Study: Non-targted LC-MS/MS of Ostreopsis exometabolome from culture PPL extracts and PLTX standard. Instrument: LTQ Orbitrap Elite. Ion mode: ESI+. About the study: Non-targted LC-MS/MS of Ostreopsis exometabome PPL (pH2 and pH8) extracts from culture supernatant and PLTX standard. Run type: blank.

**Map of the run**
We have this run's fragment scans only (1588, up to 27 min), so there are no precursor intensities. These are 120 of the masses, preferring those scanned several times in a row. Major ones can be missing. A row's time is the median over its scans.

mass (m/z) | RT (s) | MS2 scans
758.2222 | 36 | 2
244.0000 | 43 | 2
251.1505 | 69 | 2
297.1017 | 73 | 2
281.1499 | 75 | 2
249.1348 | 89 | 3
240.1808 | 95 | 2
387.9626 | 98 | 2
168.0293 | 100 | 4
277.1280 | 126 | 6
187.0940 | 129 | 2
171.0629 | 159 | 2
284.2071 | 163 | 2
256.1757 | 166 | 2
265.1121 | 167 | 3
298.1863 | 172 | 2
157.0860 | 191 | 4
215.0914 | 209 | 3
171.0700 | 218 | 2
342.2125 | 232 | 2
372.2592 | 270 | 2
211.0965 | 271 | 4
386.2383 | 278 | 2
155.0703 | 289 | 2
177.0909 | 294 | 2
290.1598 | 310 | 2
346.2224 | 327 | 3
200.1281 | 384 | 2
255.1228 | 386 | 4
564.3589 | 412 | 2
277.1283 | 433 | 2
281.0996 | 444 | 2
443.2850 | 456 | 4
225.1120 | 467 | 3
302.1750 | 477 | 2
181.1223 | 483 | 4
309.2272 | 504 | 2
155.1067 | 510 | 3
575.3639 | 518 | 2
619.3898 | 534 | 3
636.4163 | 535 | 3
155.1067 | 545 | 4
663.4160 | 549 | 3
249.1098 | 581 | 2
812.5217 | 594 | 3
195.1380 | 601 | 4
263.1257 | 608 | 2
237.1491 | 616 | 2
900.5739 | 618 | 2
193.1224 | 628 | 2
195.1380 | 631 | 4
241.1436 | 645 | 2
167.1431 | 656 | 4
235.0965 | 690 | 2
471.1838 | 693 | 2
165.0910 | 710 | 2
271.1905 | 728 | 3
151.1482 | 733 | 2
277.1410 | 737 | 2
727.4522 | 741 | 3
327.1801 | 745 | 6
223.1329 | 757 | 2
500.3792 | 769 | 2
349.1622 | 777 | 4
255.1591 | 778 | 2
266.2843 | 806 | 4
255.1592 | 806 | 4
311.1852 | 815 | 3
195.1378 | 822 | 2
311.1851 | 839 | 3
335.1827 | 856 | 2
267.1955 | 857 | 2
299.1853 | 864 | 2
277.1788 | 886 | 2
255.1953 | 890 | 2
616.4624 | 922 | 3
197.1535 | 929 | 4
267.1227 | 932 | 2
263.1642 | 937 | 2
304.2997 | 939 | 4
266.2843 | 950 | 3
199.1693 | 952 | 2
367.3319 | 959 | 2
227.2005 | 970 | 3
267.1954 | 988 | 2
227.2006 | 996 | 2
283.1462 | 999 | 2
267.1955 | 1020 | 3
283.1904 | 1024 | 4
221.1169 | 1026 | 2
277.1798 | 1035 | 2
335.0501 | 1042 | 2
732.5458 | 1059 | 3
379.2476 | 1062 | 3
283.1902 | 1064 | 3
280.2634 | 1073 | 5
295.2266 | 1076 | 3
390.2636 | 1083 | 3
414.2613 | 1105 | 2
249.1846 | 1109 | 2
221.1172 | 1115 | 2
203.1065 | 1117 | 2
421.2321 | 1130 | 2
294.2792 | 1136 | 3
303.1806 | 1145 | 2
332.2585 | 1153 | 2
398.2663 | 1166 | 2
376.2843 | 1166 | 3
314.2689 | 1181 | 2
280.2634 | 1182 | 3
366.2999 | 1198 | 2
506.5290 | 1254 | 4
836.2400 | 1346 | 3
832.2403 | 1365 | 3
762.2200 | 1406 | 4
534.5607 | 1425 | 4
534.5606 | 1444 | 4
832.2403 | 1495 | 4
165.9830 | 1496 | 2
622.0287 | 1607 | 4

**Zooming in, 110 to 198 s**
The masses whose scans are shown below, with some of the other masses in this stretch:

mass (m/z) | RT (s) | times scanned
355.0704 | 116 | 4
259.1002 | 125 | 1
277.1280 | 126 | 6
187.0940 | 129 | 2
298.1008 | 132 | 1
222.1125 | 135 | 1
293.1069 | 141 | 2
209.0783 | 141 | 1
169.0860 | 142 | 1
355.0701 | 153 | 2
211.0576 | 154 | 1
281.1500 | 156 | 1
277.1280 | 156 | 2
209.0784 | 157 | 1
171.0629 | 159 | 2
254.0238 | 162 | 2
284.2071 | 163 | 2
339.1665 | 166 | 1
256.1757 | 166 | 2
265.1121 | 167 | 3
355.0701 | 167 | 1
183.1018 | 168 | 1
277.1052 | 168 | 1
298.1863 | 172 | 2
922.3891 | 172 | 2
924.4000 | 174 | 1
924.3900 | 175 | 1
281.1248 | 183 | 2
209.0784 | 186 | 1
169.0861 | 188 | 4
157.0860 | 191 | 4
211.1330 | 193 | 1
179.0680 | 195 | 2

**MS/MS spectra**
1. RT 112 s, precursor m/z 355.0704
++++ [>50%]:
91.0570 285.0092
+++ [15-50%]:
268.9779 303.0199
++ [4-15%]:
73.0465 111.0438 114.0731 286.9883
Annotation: Likely siloxane background ion. (p = 0.95)

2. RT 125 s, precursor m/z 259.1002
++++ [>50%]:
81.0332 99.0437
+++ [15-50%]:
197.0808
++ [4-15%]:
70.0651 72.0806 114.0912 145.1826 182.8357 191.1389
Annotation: Low-mass fragments fit 99.0437 C5H7O2+, 81.0332 C5H5O+. Tentative formulas, best first: C12H19O4S+ 0.25. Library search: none.

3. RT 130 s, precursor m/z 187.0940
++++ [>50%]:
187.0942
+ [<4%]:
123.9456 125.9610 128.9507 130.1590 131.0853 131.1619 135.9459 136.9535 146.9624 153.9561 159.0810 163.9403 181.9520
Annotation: No formula scored well. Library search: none.

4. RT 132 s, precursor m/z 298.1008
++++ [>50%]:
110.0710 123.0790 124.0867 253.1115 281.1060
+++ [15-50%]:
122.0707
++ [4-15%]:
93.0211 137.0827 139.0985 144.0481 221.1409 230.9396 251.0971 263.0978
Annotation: Low-mass fragments fit 124.0867 C6H10N3+, 122.0707 C6H8N3+, 110.0710 C5H8N3+. Often a marker: 110.0710 (histidine immonium); isomers are possible. No formula scored well. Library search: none.

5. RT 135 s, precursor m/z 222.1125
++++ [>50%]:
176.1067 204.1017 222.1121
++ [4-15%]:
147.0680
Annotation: C12H16NO3+; most likely C12H15NO3 as [M+H]+. No structure assigned. (p = 0.92).
Annotated peaks: 176.1067: C11H14NO+ | 204.1017: C12H14NO2+ | 222.1121: C12H16NO3+ precursor

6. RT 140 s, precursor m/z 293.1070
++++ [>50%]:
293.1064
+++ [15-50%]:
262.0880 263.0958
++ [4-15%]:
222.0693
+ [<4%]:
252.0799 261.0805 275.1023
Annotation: Mass differences fit CH2O to 263.0958. Tentative formulas, best first: C13H17N4O2S+ 0.73. The first would be C13H16N4O2S as [M+H]+. Under C13H17N4O2S+: fragments: 263.0958 C12H15N4OS+, 261.0805 C12H13N4OS+, 252.0799 C11H14N3O2S+, 222.0693 C10H12N3OS+. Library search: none.

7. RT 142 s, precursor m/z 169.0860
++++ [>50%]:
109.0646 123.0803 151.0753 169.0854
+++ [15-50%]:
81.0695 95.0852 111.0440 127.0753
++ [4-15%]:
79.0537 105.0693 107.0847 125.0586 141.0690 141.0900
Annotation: The ion is C9H13O3+. (p = 1.00).
Annotated peaks: 79.0537: C6H7+ | 81.0695: C6H9+ | 95.0852: C7H11+ | 105.0693: C8H9+ | 107.0847: C8H11+ | 109.0646: C7H9O+ | 111.0440: C6H7O2+ | 123.0803: C8H11O+ | 125.0586: C7H9O2+ | 127.0753: C7H11O2+ | 141.0900: C8H13O2+ | 151.0753: C9H11O2+ | 169.0854: C9H13O3+ precursor
Ranked candidates for C9H12O3 [M+H]+: 3-methyl-2-(3-oxobutyl)-2H-furan-5-one, CC(=O)CCC1OC(=O)C=C1C (0.09) | Epoxyoxophorone, CC1(C)CC(=O)C2OC2(C)C1=O (0.04) | 2-(3-oxobutyl)cyclopentane-1,3-dione, CC(=O)CCC1C(=O)CCC1=O (0.03) | CC(=O)CCC1=C(C)COC1=O (in silico) (0.03) | not listed (0.81)

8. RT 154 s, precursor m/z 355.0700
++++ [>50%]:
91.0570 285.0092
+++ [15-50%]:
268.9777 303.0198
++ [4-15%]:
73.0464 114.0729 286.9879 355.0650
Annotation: Likely siloxane background ion. (p = 0.95)

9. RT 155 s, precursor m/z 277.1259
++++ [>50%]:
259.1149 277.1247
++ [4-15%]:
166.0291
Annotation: Mass differences fit H2O to 259.1149. Tentative formulas, best first: C16H21O2S+ 0.81. The first would be C16H20O2S as [M+H]+. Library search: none.

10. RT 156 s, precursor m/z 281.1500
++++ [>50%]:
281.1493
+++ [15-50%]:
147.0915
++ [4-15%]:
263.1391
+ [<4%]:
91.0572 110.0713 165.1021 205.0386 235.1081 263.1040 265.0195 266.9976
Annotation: Mass differences fit H2O to 263.1391. Tentative formulas, best first: C14H21N2O4+ 0.87. The first would be C14H20N2O4 as [M+H]+. Under C14H21N2O4+: assigned product ions: 263.1391 C14H19N2O3+, 235.1081 C12H15N2O3+, 165.1021 C9H13N2O+, 147.0915 C9H11N2+. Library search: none.

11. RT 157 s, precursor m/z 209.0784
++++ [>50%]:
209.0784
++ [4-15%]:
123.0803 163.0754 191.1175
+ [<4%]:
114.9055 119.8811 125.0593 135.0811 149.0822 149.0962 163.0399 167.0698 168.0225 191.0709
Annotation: Low-mass fragments fit 125.0593 C7H9O2+, 123.0803 C8H11O+. No formula scored well. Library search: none.

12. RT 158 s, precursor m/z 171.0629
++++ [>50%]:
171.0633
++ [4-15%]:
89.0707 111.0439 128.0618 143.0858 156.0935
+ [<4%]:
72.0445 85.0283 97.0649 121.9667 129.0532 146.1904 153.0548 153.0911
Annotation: Tentative composition C6H12NaO4+. This spectrum alone may not be enough to confirm it.

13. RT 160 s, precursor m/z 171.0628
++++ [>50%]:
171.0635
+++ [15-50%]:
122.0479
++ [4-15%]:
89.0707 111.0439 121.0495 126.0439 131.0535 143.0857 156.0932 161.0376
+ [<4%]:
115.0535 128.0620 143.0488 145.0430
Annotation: Tentative composition C6H12NaO4+. This spectrum alone may not be enough to confirm it.

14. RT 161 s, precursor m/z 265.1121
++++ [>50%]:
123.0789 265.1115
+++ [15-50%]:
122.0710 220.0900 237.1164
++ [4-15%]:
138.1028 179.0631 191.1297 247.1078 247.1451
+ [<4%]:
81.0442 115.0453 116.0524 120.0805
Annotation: The ion is C12H17N4OS+. (p = 0.93).
Annotated peaks: 81.0442: C4H5N2+ | 116.0524: C5H10NS+ | 120.0805: C8H10N+ | 122.0710: C6H8N3+ | 123.0789: C6H9N3+• | 138.1028: C7H12N3+ | 179.0631: C9H11N2S+ | 220.0900: C11H14N3S+ | 237.1164: C11H17N4S+ | 265.1115: C12H17N4OS+ precursor

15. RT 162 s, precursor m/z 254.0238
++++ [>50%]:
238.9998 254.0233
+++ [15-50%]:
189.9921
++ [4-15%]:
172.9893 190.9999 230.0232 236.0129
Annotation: Tentative formulas, best first: C9H8N3O4S+ 0.65. The first would be C9H7N3O4S as [M+H]+. Under C9H8N3O4S+: peaks explained: 236.0129 C9H6N3O3S+, 189.9921 C4H4N3O4S+, 172.9893 C6H5O4S+. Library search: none.

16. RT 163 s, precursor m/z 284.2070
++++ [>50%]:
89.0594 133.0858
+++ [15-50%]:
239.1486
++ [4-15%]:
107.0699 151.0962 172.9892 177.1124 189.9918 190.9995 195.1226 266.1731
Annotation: Tentatively 3,6,9,12,15-Pentaoxaheptadecan-1-ol, CCOCCOCCOCCOCCOCCO (C12H26O6, [M+NH4]+). (p = 0.53). Likely class: Organooxygen compounds.
Annotated peaks: 89.0594: C4H9O2+ | 107.0699: C4H11O3+ | 133.0858: C6H13O3+ | 151.0962: C6H15O4+ | 195.1226: C8H19O5+ | 239.1486: C10H23O6+
Ranked candidates for C12H26O6 [M+NH4]+: 3,6,9,12,15-Pentaoxaheptadecan-1-ol, CCOCCOCCOCCOCCOCCO (0.53) | not listed (0.47)

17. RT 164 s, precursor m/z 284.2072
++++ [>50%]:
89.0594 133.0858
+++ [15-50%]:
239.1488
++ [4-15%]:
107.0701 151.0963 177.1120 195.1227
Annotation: Tentatively 3,6,9,12,15-Pentaoxaheptadecan-1-ol, CCOCCOCCOCCOCCOCCO (C12H26O6, [M+NH4]+). (p = 0.55).
Annotated peaks: 89.0594: C4H9O2+ | 107.0701: C4H11O3+ | 133.0858: C6H13O3+ | 151.0963: C6H15O4+ | 195.1227: C8H19O5+ | 239.1488: C10H23O6+
Ranked candidates for C12H26O6 [M+NH4]+: 3,6,9,12,15-Pentaoxaheptadecan-1-ol, CCOCCOCCOCCOCCOCCO (0.55) | not listed (0.45)

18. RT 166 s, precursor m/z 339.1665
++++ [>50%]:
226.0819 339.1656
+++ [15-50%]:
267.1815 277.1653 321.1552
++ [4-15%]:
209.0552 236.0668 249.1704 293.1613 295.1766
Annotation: Formula only (level 4): C15H22N4O5, [M+H]+.
Annotated peaks: 209.0552: C9H9N2O4+ | 226.0819: C9H12N3O4+ | 236.0668: C10H10N3O4+ | 249.1704: C13H21N4O+ | 267.1815: C13H23N4O2+ | 277.1653: C14H21N4O2+ | 293.1613: C14H21N4O3+ | 295.1766: C14H23N4O3+ | 321.1552: C15H21N4O4+ | 339.1656: C15H23N4O5+ precursor

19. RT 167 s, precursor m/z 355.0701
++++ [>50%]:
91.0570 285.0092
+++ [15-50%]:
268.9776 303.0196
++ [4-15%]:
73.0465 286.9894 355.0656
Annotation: Likely siloxane background ion. (p = 0.95)

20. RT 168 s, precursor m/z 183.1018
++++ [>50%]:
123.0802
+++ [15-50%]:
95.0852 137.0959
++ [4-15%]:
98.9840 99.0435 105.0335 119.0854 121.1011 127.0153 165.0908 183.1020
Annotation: The ion is C10H15O3+. (p = 1.00).
Annotated peaks: 95.0852: C7H11+ | 99.0435: C5H7O2+ | 105.0335: C7H5O+ | 119.0854: C9H11+ | 121.1011: C9H13+ | 123.0802: C8H11O+ | 137.0959: C9H13O+ | 165.0908: C10H13O2+ | 183.1020: C10H15O3+ precursor

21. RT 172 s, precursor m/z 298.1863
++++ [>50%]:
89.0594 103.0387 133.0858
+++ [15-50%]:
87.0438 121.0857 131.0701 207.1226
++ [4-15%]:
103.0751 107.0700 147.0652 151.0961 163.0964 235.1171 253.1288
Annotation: C12H28NO7+; most likely C12H24O7 as [M+NH4]+. No structure assigned. (p = 0.95). Likely class: Carboxylic acids and derivatives.
Annotated peaks: 87.0438: C4H7O2+ | 89.0594: C4H9O2+ | 103.0387: C4H7O3+ | 103.0751: C5H11O2+ | 107.0700: C4H11O3+ | 121.0857: C5H13O3+ | 131.0701: C6H11O3+ | 133.0858: C6H13O3+ | 147.0652: C6H11O4+ | 151.0961: C6H15O4+ | 163.0964: C7H15O4+ | 207.1226: C9H19O5+ | 235.1171: C10H19O6+
Ranked candidates for C12H24O7 [M+NH4]+: CCOC(=O)COCCOCCOCCOCCO (0.48) | not listed (0.52)

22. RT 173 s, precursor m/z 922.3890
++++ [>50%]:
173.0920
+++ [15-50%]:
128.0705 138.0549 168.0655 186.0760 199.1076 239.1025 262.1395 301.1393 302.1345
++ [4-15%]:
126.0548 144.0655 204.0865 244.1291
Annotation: C37H59N7O20, [M+H]+: (NAG)(anNAM)-AemA or an isomer (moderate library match). CC(=O)NC1C(OC2C3COC(O3)C(NC(C)=O)C2OC(C)C(=O)NC(C)C(=O)NC(CCC(=O)NC(CCCC(N)C(=O)O)C(=O)NC(C)C(=O)O)C(=O)O)OC(CO)C(O)C1O. Compound class: Carboxylic acids and derivatives.
Annotated peaks: 126.0548: C6H8NO2+ | 128.0705: C6H10NO2+ | 138.0549: C7H8NO2+ | 144.0655: C6H10NO3+ | 168.0655: C8H10NO3+ | 173.0920: C7H13N2O3+ | 199.1076: C9H15N2O3+ | 204.0865: C8H14NO5+

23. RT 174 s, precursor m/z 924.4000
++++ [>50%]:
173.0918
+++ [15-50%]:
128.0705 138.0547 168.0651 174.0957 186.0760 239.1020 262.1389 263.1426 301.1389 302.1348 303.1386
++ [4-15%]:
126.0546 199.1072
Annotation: Low-mass fragments fit 173.0918 C7H13N2O3+, 168.0651 C8H10NO3+, 138.0547 C7H8NO2+, 128.0705 C6H10NO2+, 126.0546 C6H8NO2+. No formula scored well. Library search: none.

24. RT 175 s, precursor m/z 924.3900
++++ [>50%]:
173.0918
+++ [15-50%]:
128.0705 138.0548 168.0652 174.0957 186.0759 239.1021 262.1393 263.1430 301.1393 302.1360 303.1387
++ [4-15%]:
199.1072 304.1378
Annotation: Low-mass fragments fit 173.0918 C7H13N2O3+, 168.0652 C8H10NO3+, 138.0548 C7H8NO2+, 128.0705 C6H10NO2+. No formula scored well. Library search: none.

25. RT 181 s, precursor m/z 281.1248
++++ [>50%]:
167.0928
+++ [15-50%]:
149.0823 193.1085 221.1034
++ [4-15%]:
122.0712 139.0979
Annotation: Tentative composition C12H17N4O4+. (p = 0.80).
Annotated peaks: 122.0712: C6H8N3+ | 139.0979: C6H11N4+ | 149.0823: C7H9N4+ | 167.0928: C7H11N4O+ | 193.1085: C9H13N4O+ | 221.1034: C10H13N4O2+

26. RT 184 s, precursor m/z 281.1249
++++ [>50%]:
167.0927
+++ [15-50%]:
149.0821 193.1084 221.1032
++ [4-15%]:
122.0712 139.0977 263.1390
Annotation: Tentative composition C12H17N4O4+. (p = 0.80).
Annotated peaks: 122.0712: C6H8N3+ | 139.0977: C6H11N4+ | 149.0821: C7H9N4+ | 167.0927: C7H11N4O+ | 193.1084: C9H13N4O+ | 221.1032: C10H13N4O2+

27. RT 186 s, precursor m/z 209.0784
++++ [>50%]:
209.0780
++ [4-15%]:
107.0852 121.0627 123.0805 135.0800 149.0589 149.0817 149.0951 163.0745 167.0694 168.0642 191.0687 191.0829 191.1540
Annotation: Tentative composition C9H14NaO4+.

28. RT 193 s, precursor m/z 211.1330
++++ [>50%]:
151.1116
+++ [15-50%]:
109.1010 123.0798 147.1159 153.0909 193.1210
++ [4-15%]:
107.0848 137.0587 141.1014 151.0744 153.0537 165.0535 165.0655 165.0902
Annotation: The ion is C12H19O3+. (p = 1.00).
Annotated peaks: 107.0848: C8H11+ | 109.1010: C8H13+ | 123.0798: C8H11O+ | 137.0587: C8H9O2+ | 147.1159: C11H15+ | 151.0744: C9H11O2+ | 151.1116: C10H15O+ | 153.0537: C8H9O3+ | 153.0909: C9H13O2+ | 165.0902: C10H13O2+ | 193.1210: C12H17O2+

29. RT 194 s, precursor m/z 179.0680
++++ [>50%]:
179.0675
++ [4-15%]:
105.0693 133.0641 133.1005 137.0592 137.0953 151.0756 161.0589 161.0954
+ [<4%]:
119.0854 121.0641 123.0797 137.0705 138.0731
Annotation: Tentative composition C8H12NaO3+.

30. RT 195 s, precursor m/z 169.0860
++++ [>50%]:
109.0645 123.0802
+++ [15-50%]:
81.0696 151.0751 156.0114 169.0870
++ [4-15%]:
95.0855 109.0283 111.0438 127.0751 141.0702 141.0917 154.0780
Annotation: The ion is C9H13O3+. (p = 1.00).
Annotated peaks: 81.0696: C6H9+ | 95.0855: C7H11+ | 109.0283: C6H5O2+ | 109.0645: C7H9O+ | 111.0438: C6H7O2+ | 123.0802: C8H11O+ | 127.0751: C7H11O2+ | 151.0751: C9H11O2+ | 169.0870: C9H13O3+ precursor
Ranked candidates for C9H12O3 [M+H]+: 3-methyl-2-(3-oxobutyl)-2H-furan-5-one, CC(=O)CCC1OC(=O)C=C1C (0.09) | Epoxyoxophorone, CC1(C)CC(=O)C2OC2(C)C1=O (0.04) | 2-(3-oxobutyl)cyclopentane-1,3-dione, CC(=O)CCC1C(=O)CCC1=O (0.03) | CC(=O)CCC1=C(C)COC1=O (in silico) (0.03) | not listed (0.81)

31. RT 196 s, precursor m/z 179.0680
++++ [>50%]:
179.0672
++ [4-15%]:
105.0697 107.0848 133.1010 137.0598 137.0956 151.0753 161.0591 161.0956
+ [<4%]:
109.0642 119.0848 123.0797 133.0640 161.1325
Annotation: Tentative composition C8H12NaO3+.

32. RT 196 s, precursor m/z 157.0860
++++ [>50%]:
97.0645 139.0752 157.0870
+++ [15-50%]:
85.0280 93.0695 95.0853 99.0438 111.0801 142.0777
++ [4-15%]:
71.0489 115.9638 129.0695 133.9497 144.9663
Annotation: The ion is C8H13O3+. (p = 1.00).
Annotated peaks: 71.0489: C4H7O+ | 85.0280: C4H5O2+ | 93.0695: C7H9+ | 95.0853: C7H11+ | 97.0645: C6H9O+ | 99.0438: C5H7O2+ | 111.0801: C7H11O+ | 139.0752: C8H11O2+ | 157.0870: C8H13O3+ precursor

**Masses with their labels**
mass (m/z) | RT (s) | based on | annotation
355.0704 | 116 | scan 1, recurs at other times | probably a siloxane background ion (perhaps background, or a peak's tail)
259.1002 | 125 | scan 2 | unknown
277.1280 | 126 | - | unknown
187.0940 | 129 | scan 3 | unknown
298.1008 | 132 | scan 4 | unknown
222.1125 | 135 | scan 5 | probably C12H15NO3 [M+H]+
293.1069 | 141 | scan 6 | unknown
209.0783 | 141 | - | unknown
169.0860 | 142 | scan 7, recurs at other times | C9H13O3+ (perhaps background, or a peak's tail)
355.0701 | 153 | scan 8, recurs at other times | probably a siloxane background ion (perhaps background, or a peak's tail)
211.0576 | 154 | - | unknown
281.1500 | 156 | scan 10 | unknown
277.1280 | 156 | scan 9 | unknown
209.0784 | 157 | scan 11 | unknown
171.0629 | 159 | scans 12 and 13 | tentatively C6H12NaO4+
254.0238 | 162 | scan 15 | unknown
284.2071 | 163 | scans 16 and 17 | tentatively 3,6,9,12,15-Pentaoxaheptadecan-1-ol, C12H26O6 [M+NH4]+, usually a lab contaminant
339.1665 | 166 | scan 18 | probably C15H22N4O5 [M+H]+
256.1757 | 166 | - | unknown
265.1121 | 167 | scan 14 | C12H17N4OS+
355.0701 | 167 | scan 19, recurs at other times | probably a siloxane background ion (perhaps background, or a peak's tail)
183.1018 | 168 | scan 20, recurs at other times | C10H15O3+ (perhaps background, or a peak's tail)
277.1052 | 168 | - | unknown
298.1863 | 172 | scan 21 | probably C12H24O7 [M+NH4]+
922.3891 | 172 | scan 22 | tentatively (NAG)(anNAM)-AemA or an isomer, C37H59N7O20 [M+H]+
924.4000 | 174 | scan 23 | unknown
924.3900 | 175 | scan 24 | unknown
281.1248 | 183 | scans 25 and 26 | tentatively C12H17N4O4+
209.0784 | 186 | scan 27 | tentatively C9H14NaO4+
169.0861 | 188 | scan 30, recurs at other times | C9H13O3+ (perhaps background, or a peak's tail)
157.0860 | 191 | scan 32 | C8H13O3+
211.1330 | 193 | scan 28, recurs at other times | C12H19O3+ (perhaps background, or a peak's tail)
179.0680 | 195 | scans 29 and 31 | tentatively C8H12NaO3+